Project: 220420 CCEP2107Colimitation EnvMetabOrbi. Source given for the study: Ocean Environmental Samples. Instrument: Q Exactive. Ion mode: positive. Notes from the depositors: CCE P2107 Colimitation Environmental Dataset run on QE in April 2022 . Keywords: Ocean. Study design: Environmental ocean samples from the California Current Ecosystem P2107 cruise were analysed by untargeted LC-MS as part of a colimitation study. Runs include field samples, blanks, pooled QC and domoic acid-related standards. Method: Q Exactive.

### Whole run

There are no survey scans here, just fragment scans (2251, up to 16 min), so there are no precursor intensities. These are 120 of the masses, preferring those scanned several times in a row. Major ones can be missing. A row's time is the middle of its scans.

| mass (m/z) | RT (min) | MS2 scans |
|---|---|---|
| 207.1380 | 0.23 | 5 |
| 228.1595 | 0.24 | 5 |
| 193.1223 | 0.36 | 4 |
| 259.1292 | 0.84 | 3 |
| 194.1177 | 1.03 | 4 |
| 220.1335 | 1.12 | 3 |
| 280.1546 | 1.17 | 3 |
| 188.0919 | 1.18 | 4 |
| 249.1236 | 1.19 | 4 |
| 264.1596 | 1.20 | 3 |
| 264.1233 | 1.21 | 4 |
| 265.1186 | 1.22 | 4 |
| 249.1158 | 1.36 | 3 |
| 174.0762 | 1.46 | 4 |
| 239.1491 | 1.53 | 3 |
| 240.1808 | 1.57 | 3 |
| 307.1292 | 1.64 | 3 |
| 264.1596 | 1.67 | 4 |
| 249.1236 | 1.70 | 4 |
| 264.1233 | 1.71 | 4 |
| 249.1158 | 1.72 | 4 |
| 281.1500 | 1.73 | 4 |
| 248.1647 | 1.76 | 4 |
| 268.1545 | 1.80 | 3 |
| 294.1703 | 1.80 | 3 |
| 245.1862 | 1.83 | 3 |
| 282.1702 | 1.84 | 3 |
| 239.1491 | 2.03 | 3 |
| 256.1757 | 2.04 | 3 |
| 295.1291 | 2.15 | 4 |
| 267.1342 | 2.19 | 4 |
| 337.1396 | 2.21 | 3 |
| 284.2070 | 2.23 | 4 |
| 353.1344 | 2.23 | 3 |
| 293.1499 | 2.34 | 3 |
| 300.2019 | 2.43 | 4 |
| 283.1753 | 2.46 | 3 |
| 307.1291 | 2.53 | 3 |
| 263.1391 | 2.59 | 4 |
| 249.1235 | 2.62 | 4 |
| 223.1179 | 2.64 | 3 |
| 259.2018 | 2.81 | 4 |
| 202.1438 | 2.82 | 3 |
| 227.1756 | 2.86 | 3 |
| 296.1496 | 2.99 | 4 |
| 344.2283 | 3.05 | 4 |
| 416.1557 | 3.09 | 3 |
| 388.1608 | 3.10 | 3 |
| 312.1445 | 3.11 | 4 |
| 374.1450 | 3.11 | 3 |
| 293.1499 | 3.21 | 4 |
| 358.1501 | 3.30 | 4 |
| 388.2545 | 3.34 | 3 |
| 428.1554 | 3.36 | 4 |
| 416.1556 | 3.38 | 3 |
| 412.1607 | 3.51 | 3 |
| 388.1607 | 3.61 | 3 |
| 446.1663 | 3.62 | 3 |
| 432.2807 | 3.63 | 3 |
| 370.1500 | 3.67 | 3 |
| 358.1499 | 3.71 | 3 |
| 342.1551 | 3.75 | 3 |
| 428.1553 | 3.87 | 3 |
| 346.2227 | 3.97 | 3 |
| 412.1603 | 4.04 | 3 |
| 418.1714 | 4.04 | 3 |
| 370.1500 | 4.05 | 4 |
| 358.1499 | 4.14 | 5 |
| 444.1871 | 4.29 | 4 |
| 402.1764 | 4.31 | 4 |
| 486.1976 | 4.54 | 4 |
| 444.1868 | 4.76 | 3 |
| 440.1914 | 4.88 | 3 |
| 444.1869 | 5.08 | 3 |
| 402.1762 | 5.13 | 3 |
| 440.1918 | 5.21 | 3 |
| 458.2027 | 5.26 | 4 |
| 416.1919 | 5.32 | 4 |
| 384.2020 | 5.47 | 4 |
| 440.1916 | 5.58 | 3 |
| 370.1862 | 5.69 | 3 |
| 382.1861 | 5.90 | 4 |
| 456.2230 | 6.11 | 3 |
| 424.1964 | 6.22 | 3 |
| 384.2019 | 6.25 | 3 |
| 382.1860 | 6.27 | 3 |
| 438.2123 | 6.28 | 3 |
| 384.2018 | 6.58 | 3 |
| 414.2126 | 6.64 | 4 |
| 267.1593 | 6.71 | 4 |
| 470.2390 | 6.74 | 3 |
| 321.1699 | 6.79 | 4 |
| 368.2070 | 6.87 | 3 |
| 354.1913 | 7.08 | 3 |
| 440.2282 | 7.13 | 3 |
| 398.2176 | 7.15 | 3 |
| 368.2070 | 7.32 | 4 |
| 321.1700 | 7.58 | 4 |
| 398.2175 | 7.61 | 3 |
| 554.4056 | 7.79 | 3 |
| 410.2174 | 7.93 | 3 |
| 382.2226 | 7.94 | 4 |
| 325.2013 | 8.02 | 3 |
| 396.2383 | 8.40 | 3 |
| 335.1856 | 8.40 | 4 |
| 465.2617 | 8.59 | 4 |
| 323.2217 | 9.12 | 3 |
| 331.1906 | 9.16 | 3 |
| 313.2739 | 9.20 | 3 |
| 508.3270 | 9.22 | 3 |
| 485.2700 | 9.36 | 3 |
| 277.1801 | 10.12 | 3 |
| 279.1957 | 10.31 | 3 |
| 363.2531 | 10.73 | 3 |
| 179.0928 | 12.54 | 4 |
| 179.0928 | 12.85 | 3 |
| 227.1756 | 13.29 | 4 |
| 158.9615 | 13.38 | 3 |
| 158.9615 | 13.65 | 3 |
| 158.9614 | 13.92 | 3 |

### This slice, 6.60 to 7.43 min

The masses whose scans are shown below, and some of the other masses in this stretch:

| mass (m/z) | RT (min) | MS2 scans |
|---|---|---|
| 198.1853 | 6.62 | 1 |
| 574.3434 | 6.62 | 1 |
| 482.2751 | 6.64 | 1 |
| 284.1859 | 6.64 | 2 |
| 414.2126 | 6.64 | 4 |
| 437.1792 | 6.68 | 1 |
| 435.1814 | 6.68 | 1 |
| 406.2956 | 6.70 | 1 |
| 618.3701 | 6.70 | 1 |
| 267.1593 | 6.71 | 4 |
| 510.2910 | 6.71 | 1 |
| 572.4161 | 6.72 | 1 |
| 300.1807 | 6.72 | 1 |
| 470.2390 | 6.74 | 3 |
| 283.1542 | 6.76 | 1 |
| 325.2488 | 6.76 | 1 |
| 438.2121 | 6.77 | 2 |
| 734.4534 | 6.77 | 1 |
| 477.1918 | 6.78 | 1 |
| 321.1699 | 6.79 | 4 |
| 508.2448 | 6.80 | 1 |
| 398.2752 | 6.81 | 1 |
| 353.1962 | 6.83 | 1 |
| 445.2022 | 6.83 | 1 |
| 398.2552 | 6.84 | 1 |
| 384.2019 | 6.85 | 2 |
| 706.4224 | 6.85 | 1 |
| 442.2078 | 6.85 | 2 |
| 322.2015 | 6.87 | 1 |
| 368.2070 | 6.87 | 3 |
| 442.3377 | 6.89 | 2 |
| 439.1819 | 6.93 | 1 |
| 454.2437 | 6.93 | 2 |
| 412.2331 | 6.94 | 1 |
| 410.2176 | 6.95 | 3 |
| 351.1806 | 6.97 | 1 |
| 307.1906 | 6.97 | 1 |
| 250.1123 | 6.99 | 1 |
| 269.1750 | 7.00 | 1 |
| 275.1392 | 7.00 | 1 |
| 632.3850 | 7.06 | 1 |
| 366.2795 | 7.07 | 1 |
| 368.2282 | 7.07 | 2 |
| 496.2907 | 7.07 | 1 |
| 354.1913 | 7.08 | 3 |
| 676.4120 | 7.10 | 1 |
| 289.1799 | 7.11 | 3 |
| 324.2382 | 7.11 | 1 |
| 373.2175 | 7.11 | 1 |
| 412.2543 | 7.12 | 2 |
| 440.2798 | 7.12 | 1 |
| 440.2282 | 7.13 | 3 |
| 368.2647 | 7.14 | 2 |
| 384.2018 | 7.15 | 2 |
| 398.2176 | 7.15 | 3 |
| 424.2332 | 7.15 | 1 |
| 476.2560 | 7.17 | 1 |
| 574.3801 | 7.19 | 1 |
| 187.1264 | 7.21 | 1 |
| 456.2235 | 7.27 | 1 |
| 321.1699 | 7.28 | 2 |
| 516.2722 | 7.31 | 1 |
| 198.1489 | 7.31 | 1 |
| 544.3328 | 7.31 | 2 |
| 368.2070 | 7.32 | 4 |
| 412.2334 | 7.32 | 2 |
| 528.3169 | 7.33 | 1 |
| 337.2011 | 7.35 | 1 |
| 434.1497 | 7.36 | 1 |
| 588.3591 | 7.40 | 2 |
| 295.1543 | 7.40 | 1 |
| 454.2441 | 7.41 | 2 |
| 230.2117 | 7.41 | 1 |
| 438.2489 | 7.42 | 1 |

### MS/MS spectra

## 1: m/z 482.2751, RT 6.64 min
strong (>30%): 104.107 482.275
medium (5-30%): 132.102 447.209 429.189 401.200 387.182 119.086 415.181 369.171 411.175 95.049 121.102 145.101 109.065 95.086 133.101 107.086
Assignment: Best ion formula, uncertain: C25H40NO8+.
Fragment ions: 482.275 C25H40NO8+ (precursor); 369.171 C22H25O5+; 145.101 C11H13+; 132.102 C6H14NO2+; 121.102 C9H13+; 119.086 C9H11+; 109.065 C7H9O+; 107.086 C8H11+; 104.107 C5H14NO+; 95.086 C7H11+; 95.049 C6H7O+

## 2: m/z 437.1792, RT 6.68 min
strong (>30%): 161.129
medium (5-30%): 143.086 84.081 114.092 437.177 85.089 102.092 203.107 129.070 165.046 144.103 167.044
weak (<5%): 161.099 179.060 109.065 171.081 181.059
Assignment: By mass alone: 161.129 C7H17N2O2+, 144.103 C7H14NO2+, 143.086 C11H11+, 129.070 C10H9+, 114.092 C6H12NO+, 102.092 C5H12NO+, 84.081 C5H10N+.

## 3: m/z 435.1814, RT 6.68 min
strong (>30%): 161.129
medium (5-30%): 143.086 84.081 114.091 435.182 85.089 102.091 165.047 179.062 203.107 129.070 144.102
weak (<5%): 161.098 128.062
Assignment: By mass alone: 161.129 C7H17N2O2+, 144.102 C7H14NO2+, 143.086 C11H11+, 129.070 C10H9+, 114.091 C6H12NO+, 102.091 C5H12NO+, 84.081 C5H10N+.

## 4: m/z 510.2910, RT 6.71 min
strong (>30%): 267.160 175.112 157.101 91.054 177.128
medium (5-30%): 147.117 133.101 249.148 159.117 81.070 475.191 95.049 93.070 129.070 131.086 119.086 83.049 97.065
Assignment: Best ion formula, uncertain: C23H44NO11+.
Fragment ions: 267.160 C15H23O4+; 249.148 C15H21O3+; 177.128 C12H17O+; 175.112 C12H15O+; 159.117 C12H15+; 157.101 C12H13+; 147.117 C11H15+; 131.086 C10H11+; 129.070 C10H9+; 119.086 C9H11+; 97.065 C6H9O+; 95.049 C6H7O+; 93.070 C7H9+; 91.054 C7H7+; 83.049 C5H7O+; 81.070 C6H9+

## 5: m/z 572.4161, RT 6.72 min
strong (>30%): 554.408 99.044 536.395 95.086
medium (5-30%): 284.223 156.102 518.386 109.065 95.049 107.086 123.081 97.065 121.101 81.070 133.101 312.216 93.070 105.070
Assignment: Ion C31H58NO8+, likely [M+H]+ of C31H57NO8; structure open.
Fragment ions: 536.395 C31H54NO6+ loss of 2 H2O; 518.386 C31H52NO5+ loss of 3 H2O; 284.223 C16H30NO3+; 156.102 C8H14NO2+; 123.081 C8H11O+; 121.101 C9H13+; 109.065 C7H9O+; 107.086 C8H11+; 105.070 C8H9+; 99.044 C5H7O2+; 97.065 C6H9O+; 95.086 C7H11+; 95.049 C6H7O+; 93.070 C7H9+; 81.070 C6H9+

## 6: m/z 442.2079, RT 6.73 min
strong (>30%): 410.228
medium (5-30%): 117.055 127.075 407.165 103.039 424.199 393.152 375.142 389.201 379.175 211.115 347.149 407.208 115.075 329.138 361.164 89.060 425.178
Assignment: Best ion formula, uncertain: C21H32NO9+. Much of the strong signal is not assigned to this ion.

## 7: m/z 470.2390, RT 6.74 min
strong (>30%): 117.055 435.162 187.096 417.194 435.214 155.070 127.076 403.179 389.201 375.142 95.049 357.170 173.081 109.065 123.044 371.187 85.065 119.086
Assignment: Ion C23H36NO9+, likely [M+NH4]+ of C23H32O9; structure open.
Fragment ions: 371.187 C22H27O5+; 357.170 C21H25O5+; 187.096 C9H15O4+; 173.081 C8H13O4+; 155.070 C8H11O3+; 127.076 C7H11O2+; 123.044 C7H7O2+; 119.086 C9H11+; 117.055 C5H9O3+; 109.065 C7H9O+; 95.049 C6H7O+; 85.065 C5H9O+

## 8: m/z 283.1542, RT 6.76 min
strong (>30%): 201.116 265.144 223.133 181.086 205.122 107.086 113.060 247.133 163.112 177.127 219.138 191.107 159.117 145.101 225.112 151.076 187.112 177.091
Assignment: Ion C15H23O5+, likely [M+H]+ of C15H22O5; structure open.
Fragment ions: 265.144 C15H21O4+ loss of H2O; 247.133 C15H19O3+ loss of 2 H2O; 225.112 C12H17O4+ loss of C3H6O; 223.133 C13H19O3+ loss of C2H4O2; 219.138 C14H19O2+ loss of CH2O2 + H2O; 205.122 C13H17O2+ loss of C2H6O3; 191.107 C12H15O2+ loss of C3H8O3; 187.112 C13H15O+; 181.086 C10H13O3+; 177.127 C12H17O+; 177.091 C11H13O2+; 163.112 C11H15O+; 159.117 C12H15+; 151.076 C9H11O2+; 145.101 C11H13+; 113.060 C6H9O2+; 107.086 C8H11+

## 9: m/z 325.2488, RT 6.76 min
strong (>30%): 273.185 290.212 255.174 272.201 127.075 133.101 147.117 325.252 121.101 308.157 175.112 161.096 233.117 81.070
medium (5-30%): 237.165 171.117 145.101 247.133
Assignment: Best ion formula, uncertain: C18H33N2O3+. This spectrum alone may not be enough to confirm it.
Fragment ions: 325.252 C18H33N2O3+ (precursor); 290.212 C18H28NO2+ loss of H2O + NH3; 272.201 C18H26NO+ loss of 2 H2O + NH3; 175.112 C12H15O+; 171.117 C13H15+; 161.096 C11H13O+; 147.117 C11H15+; 145.101 C11H13+; 127.075 C7H11O2+; 121.101 C9H13+; 81.070 C6H9+

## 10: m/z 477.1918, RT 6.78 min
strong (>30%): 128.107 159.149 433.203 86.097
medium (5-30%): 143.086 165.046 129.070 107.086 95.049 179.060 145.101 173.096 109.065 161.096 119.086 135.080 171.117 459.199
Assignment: Precursor loses CO2 to 433.203. By mass alone: 171.117 C13H15+, 161.096 C11H13O+, 159.149 C8H19N2O+, 145.101 C11H13+, 143.086 C11H11+, 135.080 C9H11O+, 129.070 C10H9+, 128.107 C7H14NO+, 119.086 C9H11+, 109.065 C7H9O+, 107.086 C8H11+, 95.049 C6H7O+, 86.097 C5H12N+. Ranked ion formulas (unconfirmed): C21H29N6O5S+, score 0.16.

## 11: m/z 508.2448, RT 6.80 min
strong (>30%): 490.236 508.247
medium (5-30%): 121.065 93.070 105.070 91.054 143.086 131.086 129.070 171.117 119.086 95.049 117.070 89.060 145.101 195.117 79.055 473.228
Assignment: By mass alone: 171.117 C13H15+, 145.101 C11H13+, 143.086 C11H11+, 131.086 C10H11+, 129.070 C10H9+, 121.065 C8H9O+, 119.086 C9H11+, 117.070 C9H9+, 105.070 C8H9+, 95.049 C6H7O+, 93.070 C7H9+, 91.054 C7H7+, 89.060 C4H9O2+, 79.055 C6H7+. Ranked ion formulas (unconfirmed): C31H33F3NO2+, score 0.09.

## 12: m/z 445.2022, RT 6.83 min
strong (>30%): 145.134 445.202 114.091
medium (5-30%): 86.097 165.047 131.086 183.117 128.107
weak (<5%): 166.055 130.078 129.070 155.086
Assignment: By mass alone: 145.134 C7H17N2O+, 131.086 C10H11+, 128.107 C7H14NO+, 114.091 C6H12NO+, 86.097 C5H12N+. Ranked ion formulas (unconfirmed): C22H35Cl2N2O3+, score 0.11.

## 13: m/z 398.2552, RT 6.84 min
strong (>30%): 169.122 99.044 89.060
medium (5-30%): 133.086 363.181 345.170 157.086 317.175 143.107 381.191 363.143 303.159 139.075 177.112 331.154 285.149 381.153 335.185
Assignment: By mass alone: 169.122 C10H17O2+, 157.086 C8H13O3+, 143.107 C8H15O2+, 139.075 C8H11O2+, 99.044 C5H7O2+, 89.060 C4H9O2+.

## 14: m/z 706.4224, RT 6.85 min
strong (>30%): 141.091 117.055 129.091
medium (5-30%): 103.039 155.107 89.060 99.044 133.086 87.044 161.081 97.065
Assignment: Ion C31H64NO16+, likely [M+NH4]+ of C31H60O16; structure open. A better scan would help confirm this.
Fragment ions: 161.081 C7H13O4+; 155.107 C9H15O2+; 141.091 C8H13O2+; 129.091 C7H13O2+; 117.055 C5H9O3+; 103.039 C4H7O3+; 99.044 C5H7O2+; 97.065 C6H9O+; 89.060 C4H9O2+; 87.044 C4H7O2+

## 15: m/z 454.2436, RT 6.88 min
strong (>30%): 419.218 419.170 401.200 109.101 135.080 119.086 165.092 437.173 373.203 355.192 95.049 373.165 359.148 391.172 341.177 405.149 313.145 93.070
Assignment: Ion C23H36NO8+, likely [M+NH4]+ of C23H32O8; structure open.
Fragment ions: 373.165 C21H25O6+; 165.092 C10H13O2+; 135.080 C9H11O+; 119.086 C9H11+; 109.101 C8H13+; 95.049 C6H7O+; 93.070 C7H9+

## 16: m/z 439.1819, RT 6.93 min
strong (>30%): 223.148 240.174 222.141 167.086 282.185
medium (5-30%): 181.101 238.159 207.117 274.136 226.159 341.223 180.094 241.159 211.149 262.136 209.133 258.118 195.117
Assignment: Probably not a sample metabolite as such: calcium adduct ion, CaC13H34N3O9Na+.

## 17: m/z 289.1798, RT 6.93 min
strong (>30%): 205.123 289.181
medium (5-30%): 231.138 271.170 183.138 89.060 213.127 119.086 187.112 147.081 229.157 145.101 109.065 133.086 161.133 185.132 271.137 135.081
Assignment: Ion C18H25O3+, likely [M+H]+ of C18H24O3; structure open.
Structure candidates for C18H24O3 [M+H]+, most likely first: CC(=O)C=CC=C(C)C=CC1=C(C)C(=O)C(O)CC1(C)C, p=0.10; CC(C=CC1(O)C(C)=C(C2CC2)C(=O)CC1(C)C)=CC=O, p=0.03; none of these, p=0.87
Fragment ions: 289.181 C18H25O3+ (precursor); 271.170 C18H23O2+ loss of H2O; 231.138 C15H19O2+ loss of C3H6O; 213.127 C15H17O+ loss of C3H8O2; 205.123 C13H17O2+ loss of C5H8O; 187.112 C13H15O+; 185.132 C14H17+; 183.138 C11H19O2+; 161.133 C12H17+; 147.081 C10H11O+; 145.101 C11H13+; 135.081 C9H11O+; 119.086 C9H11+; 109.065 C7H9O+

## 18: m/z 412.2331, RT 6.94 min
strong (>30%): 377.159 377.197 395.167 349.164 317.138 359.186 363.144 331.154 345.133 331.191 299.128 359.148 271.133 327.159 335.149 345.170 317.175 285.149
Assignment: Ion C21H34NO7+, likely [M+NH4]+ of C21H30O7; structure open.
Fragment ions: 377.197 C21H29O6+ loss of H2O + NH3; 359.186 C21H27O5+ loss of 2 H2O + NH3; 349.164 C19H25O6+; 345.170 C20H25O5+; 335.149 C18H23O6+; 331.191 C20H27O4+; 331.154 C19H23O5+; 327.159 C20H23O4+; 317.175 C19H25O4+; 317.138 C18H21O5+; 299.128 C18H19O4+; 285.149 C18H21O3+

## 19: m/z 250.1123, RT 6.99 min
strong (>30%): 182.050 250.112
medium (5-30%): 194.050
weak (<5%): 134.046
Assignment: Tentatively N-(3-methylbut-2-enyl)-2-methylsulfanyl-7H-purin-6-amine, CSc1nc(NCC=C(C)C)c2[nH]cnc2n1 (C11H15N5S, [M+H]+).
Structure candidates for C11H15N5S [M+H]+, most likely first: N-(3-methylbut-2-enyl)-2-methylsulfanyl-7H-purin-6-amine, CSc1nc(NCC=C(C)C)c2[nH]cnc2n1, p=0.61; none of these, p=0.39
Fragment ions: 250.112 C11H16N5S+ (precursor); 194.050 C7H8N5S+ loss of C4H8; 182.050 C6H8N5S+ loss of C5H8

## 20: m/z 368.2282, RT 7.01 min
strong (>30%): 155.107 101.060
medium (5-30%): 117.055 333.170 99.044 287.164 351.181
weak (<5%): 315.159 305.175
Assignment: Ion C16H34NO8+, likely [M+NH4]+ of C16H30O8; structure open.
Fragment ions: 155.107 C9H15O2+; 117.055 C5H9O3+; 101.060 C5H9O2+; 99.044 C5H7O2+

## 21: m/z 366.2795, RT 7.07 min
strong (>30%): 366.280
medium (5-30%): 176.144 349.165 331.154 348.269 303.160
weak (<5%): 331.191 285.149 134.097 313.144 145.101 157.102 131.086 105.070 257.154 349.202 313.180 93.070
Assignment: Precursor loses H2O to 348.269. By mass alone: 157.102 C12H13+, 145.101 C11H13+, 134.097 C9H12N+, 131.086 C10H11+, 105.070 C8H9+, 93.070 C7H9+.

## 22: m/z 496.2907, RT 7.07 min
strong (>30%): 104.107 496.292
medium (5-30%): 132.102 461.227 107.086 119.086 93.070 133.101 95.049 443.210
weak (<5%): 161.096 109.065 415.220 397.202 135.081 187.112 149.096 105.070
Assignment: Ranked ion formulas (unconfirmed): C26H42NO8+, score 0.73. If C26H42NO8+: fragments: 397.202 C24H29O5+, 187.112 C13H15O+, 161.096 C11H13O+, 149.096 C10H13O+, 135.081 C9H11O+, 119.086 C9H11+, 109.065 C7H9O+, 107.086 C8H11+, 105.070 C8H9+, 95.049 C6H7O+, 93.070 C7H9+.

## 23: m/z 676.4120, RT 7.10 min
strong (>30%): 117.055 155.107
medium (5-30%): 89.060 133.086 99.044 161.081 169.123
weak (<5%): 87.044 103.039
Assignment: Best ion formula, uncertain: C30H62NO15+.
Fragment ions: 169.123 C10H17O2+; 161.081 C7H13O4+; 155.107 C9H15O2+; 117.055 C5H9O3+; 103.039 C4H7O3+; 99.044 C5H7O2+; 89.060 C4H9O2+; 87.044 C4H7O2+

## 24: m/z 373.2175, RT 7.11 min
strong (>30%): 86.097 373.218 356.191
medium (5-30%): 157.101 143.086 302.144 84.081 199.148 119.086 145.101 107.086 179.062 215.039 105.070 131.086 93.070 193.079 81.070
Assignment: Precursor loses NH3 to 356.191. By mass alone: 157.101 C12H13+, 145.101 C11H13+, 143.086 C11H11+, 131.086 C10H11+, 119.086 C9H11+, 107.086 C8H11+, 105.070 C8H9+, 93.070 C7H9+, 86.097 C5H12N+, 84.081 C5H10N+, 81.070 C6H9+.

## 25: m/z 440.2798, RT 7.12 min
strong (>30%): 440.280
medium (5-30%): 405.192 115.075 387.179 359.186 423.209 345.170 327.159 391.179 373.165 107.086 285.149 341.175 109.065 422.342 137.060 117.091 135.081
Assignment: Best ion formula, uncertain: C27H38NO4+. A better scan would help confirm this.
Fragment ions: 440.280 C27H38NO4+ (precursor); 341.175 C21H25O4+ loss of C6H13N; 327.159 C20H23O4+; 285.149 C18H21O3+; 137.060 C8H9O2+; 135.081 C9H11O+; 117.091 C6H13O2+; 115.075 C6H11O2+; 109.065 C7H9O+; 107.086 C8H11+

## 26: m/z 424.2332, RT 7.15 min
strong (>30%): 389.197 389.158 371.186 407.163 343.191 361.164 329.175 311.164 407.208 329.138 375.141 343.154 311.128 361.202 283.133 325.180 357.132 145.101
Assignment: Ion C22H34NO7+, likely [M+NH4]+ of C22H30O7; structure open.
Fragment ions: 389.197 C22H29O6+ loss of H2O + NH3; 371.186 C22H27O5+ loss of 2 H2O + NH3; 361.202 C21H29O5+ loss of CH5NO2; 343.191 C21H27O4+; 343.154 C20H23O5+; 329.175 C20H25O4+; 329.138 C19H21O5+; 325.180 C21H25O3+; 311.164 C20H23O3+; 311.128 C19H19O4+; 145.101 C11H13+

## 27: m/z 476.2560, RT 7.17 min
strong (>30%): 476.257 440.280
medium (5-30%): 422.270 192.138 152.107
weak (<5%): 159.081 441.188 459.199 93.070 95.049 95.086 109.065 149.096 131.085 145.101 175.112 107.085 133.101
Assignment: Precursor loses HCl to 440.280. By mass alone: 152.107 C9H14NO+, 149.096 C10H13O+, 145.101 C11H13+, 131.085 C10H11+, 109.065 C7H9O+, 107.085 C8H11+, 95.086 C7H11+, 95.049 C6H7O+, 93.070 C7H9+.

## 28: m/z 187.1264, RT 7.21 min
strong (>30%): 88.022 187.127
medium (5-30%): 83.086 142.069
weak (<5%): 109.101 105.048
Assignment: [M+H]+ of C9H18N2S, probably 3-cyclohexyl-1,1-dimethylthiourea, CN(C)C(=S)NC1CCCCC1.
Structure candidates for C9H18N2S [M+H]+, most likely first: 3-cyclohexyl-1,1-dimethylthiourea, CN(C)C(=S)NC1CCCCC1, p=0.75; none of these, p=0.25
Fragment ions: 187.127 C9H19N2S+ (precursor); 142.069 C7H12NS+ loss of C2H7N; 109.101 C8H13+ loss of CH6N2S; 88.022 C3H6NS+ loss of C6H13N; 83.086 C6H11+ (piece *C1CCCCC1)

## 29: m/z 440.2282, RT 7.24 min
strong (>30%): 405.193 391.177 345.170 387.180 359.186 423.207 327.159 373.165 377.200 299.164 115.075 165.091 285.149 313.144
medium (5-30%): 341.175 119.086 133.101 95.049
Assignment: Ion C22H34NO8+, likely [M+NH4]+ of C22H30O8; structure open.
Fragment ions: 391.177 C21H27O7+; 387.180 C22H27O6+ loss of 2 H2O + NH3; 373.165 C21H25O6+; 359.186 C21H27O5+; 345.170 C20H25O5+; 341.175 C21H25O4+; 327.159 C20H23O4+; 313.144 C19H21O4+; 299.164 C19H23O3+; 165.091 C10H13O2+; 119.086 C9H11+; 115.075 C6H11O2+; 95.049 C6H7O+

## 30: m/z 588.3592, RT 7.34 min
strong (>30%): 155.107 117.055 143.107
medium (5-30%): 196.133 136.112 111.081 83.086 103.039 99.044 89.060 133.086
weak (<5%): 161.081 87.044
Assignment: The ion is C26H54NO13+.
Fragment ions: 196.133 C11H18NO2+; 161.081 C7H13O4+; 155.107 C9H15O2+; 143.107 C8H15O2+; 117.055 C5H9O3+; 111.081 C7H11O+; 103.039 C4H7O3+; 99.044 C5H7O2+; 89.060 C4H9O2+; 83.086 C6H11+

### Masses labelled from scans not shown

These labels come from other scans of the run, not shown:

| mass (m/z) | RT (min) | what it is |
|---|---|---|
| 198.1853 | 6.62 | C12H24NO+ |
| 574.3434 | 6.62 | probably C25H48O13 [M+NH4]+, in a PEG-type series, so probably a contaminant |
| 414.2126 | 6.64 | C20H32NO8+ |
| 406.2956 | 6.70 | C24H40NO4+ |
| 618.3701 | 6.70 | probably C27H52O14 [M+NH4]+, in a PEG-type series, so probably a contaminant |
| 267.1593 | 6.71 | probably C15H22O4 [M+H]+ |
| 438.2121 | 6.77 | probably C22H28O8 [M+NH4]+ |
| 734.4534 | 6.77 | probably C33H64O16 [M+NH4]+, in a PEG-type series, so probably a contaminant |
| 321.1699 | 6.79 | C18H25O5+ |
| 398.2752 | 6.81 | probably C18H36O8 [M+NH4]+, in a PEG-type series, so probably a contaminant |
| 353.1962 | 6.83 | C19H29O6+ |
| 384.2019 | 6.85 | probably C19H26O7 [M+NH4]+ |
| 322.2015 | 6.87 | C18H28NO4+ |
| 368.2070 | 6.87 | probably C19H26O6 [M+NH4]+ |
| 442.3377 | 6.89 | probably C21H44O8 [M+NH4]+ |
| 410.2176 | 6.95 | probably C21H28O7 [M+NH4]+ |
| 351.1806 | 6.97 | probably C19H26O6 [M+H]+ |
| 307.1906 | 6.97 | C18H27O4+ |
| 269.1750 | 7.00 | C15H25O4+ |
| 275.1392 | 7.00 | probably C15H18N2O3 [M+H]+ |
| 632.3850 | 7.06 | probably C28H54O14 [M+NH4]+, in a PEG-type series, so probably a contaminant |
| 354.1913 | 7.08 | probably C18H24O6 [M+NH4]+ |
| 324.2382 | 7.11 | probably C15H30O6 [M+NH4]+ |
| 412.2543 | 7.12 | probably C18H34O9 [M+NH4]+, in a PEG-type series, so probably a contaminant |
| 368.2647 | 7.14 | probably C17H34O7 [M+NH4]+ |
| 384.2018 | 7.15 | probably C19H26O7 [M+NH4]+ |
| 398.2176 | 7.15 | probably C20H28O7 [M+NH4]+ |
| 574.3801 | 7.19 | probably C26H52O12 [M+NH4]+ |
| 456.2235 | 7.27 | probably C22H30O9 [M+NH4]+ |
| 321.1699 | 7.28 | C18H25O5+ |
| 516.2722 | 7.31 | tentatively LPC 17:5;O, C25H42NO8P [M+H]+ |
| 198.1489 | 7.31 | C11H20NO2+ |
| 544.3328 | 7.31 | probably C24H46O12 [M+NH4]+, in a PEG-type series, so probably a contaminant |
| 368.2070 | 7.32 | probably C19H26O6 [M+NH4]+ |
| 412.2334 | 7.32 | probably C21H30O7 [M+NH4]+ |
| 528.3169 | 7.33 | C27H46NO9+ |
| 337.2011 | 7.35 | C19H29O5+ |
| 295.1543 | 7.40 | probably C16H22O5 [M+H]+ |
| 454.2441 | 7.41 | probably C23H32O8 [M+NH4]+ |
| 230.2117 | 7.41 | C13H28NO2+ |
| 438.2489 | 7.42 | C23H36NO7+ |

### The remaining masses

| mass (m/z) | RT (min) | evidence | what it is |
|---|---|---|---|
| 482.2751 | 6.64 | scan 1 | tentatively C25H40NO8+ |
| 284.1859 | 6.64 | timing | probably [M+NH4]+ of the molecule that gives 267.1593 (C15H22O4) |
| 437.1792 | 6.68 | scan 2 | no label |
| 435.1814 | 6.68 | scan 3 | no label |
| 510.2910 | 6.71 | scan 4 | tentatively C23H44NO11+ |
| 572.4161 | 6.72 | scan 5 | probably C31H57NO8 [M+H]+ |
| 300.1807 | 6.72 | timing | probably [M+NH4]+ of the molecule that gives 283.1542 (C15H22O5) |
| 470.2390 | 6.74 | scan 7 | probably C23H32O9 [M+NH4]+ |
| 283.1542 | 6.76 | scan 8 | probably C15H22O5 [M+H]+ |
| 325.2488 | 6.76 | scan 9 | tentatively C18H33N2O3+ |
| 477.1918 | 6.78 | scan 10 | no label |
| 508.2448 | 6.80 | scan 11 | no label |
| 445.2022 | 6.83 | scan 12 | no label |
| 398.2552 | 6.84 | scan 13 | no label |
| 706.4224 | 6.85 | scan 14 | probably C31H60O16 [M+NH4]+, in a PEG-type series, so probably a contaminant |
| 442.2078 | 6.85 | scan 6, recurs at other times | tentatively C21H32NO9+ (the spectrum may be mixed) (perhaps background, or a peak's tail) |
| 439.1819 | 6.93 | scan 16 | probably a calcium adduct ion |
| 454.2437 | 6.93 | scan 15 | probably C23H32O8 [M+NH4]+ |
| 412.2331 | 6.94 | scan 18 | probably C21H30O7 [M+NH4]+ |
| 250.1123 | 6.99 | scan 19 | tentatively N-(3-methylbut-2-enyl)-2-methylsulfanyl-7H-purin-6-amine, C11H15N5S [M+H]+ |
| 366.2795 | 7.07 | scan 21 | no label |
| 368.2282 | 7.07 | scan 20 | probably C16H30O8 [M+NH4]+, in a PEG-type series, so probably a contaminant |
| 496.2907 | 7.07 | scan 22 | no label |
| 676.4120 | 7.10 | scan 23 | tentatively C30H62NO15+, in a PEG-type series, so probably a contaminant |
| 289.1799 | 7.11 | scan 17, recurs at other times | probably C18H24O3 [M+H]+ (perhaps background, or a peak's tail) |
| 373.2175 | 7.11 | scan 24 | no label |
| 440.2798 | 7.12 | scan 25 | tentatively C27H38NO4+ |
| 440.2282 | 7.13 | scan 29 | probably C22H30O8 [M+NH4]+ |
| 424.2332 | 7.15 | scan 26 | probably C22H30O7 [M+NH4]+ |
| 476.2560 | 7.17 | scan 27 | no label |
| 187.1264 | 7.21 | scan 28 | likely 3-cyclohexyl-1,1-dimethylthiourea, C9H18N2S [M+H]+ |
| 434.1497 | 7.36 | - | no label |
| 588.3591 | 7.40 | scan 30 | C26H54NO13+, in a PEG-type series, so probably a contaminant |

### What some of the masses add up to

- At 6.71 min, 2 masses probably come from one molecule, C15H22O4: 267.1593 [M+H]+ and 284.1859 [M+NH4]+.
- At 6.76 min, 2 masses probably come from one molecule, C15H22O5: 283.1542 [M+H]+ and 300.1807 [M+NH4]+.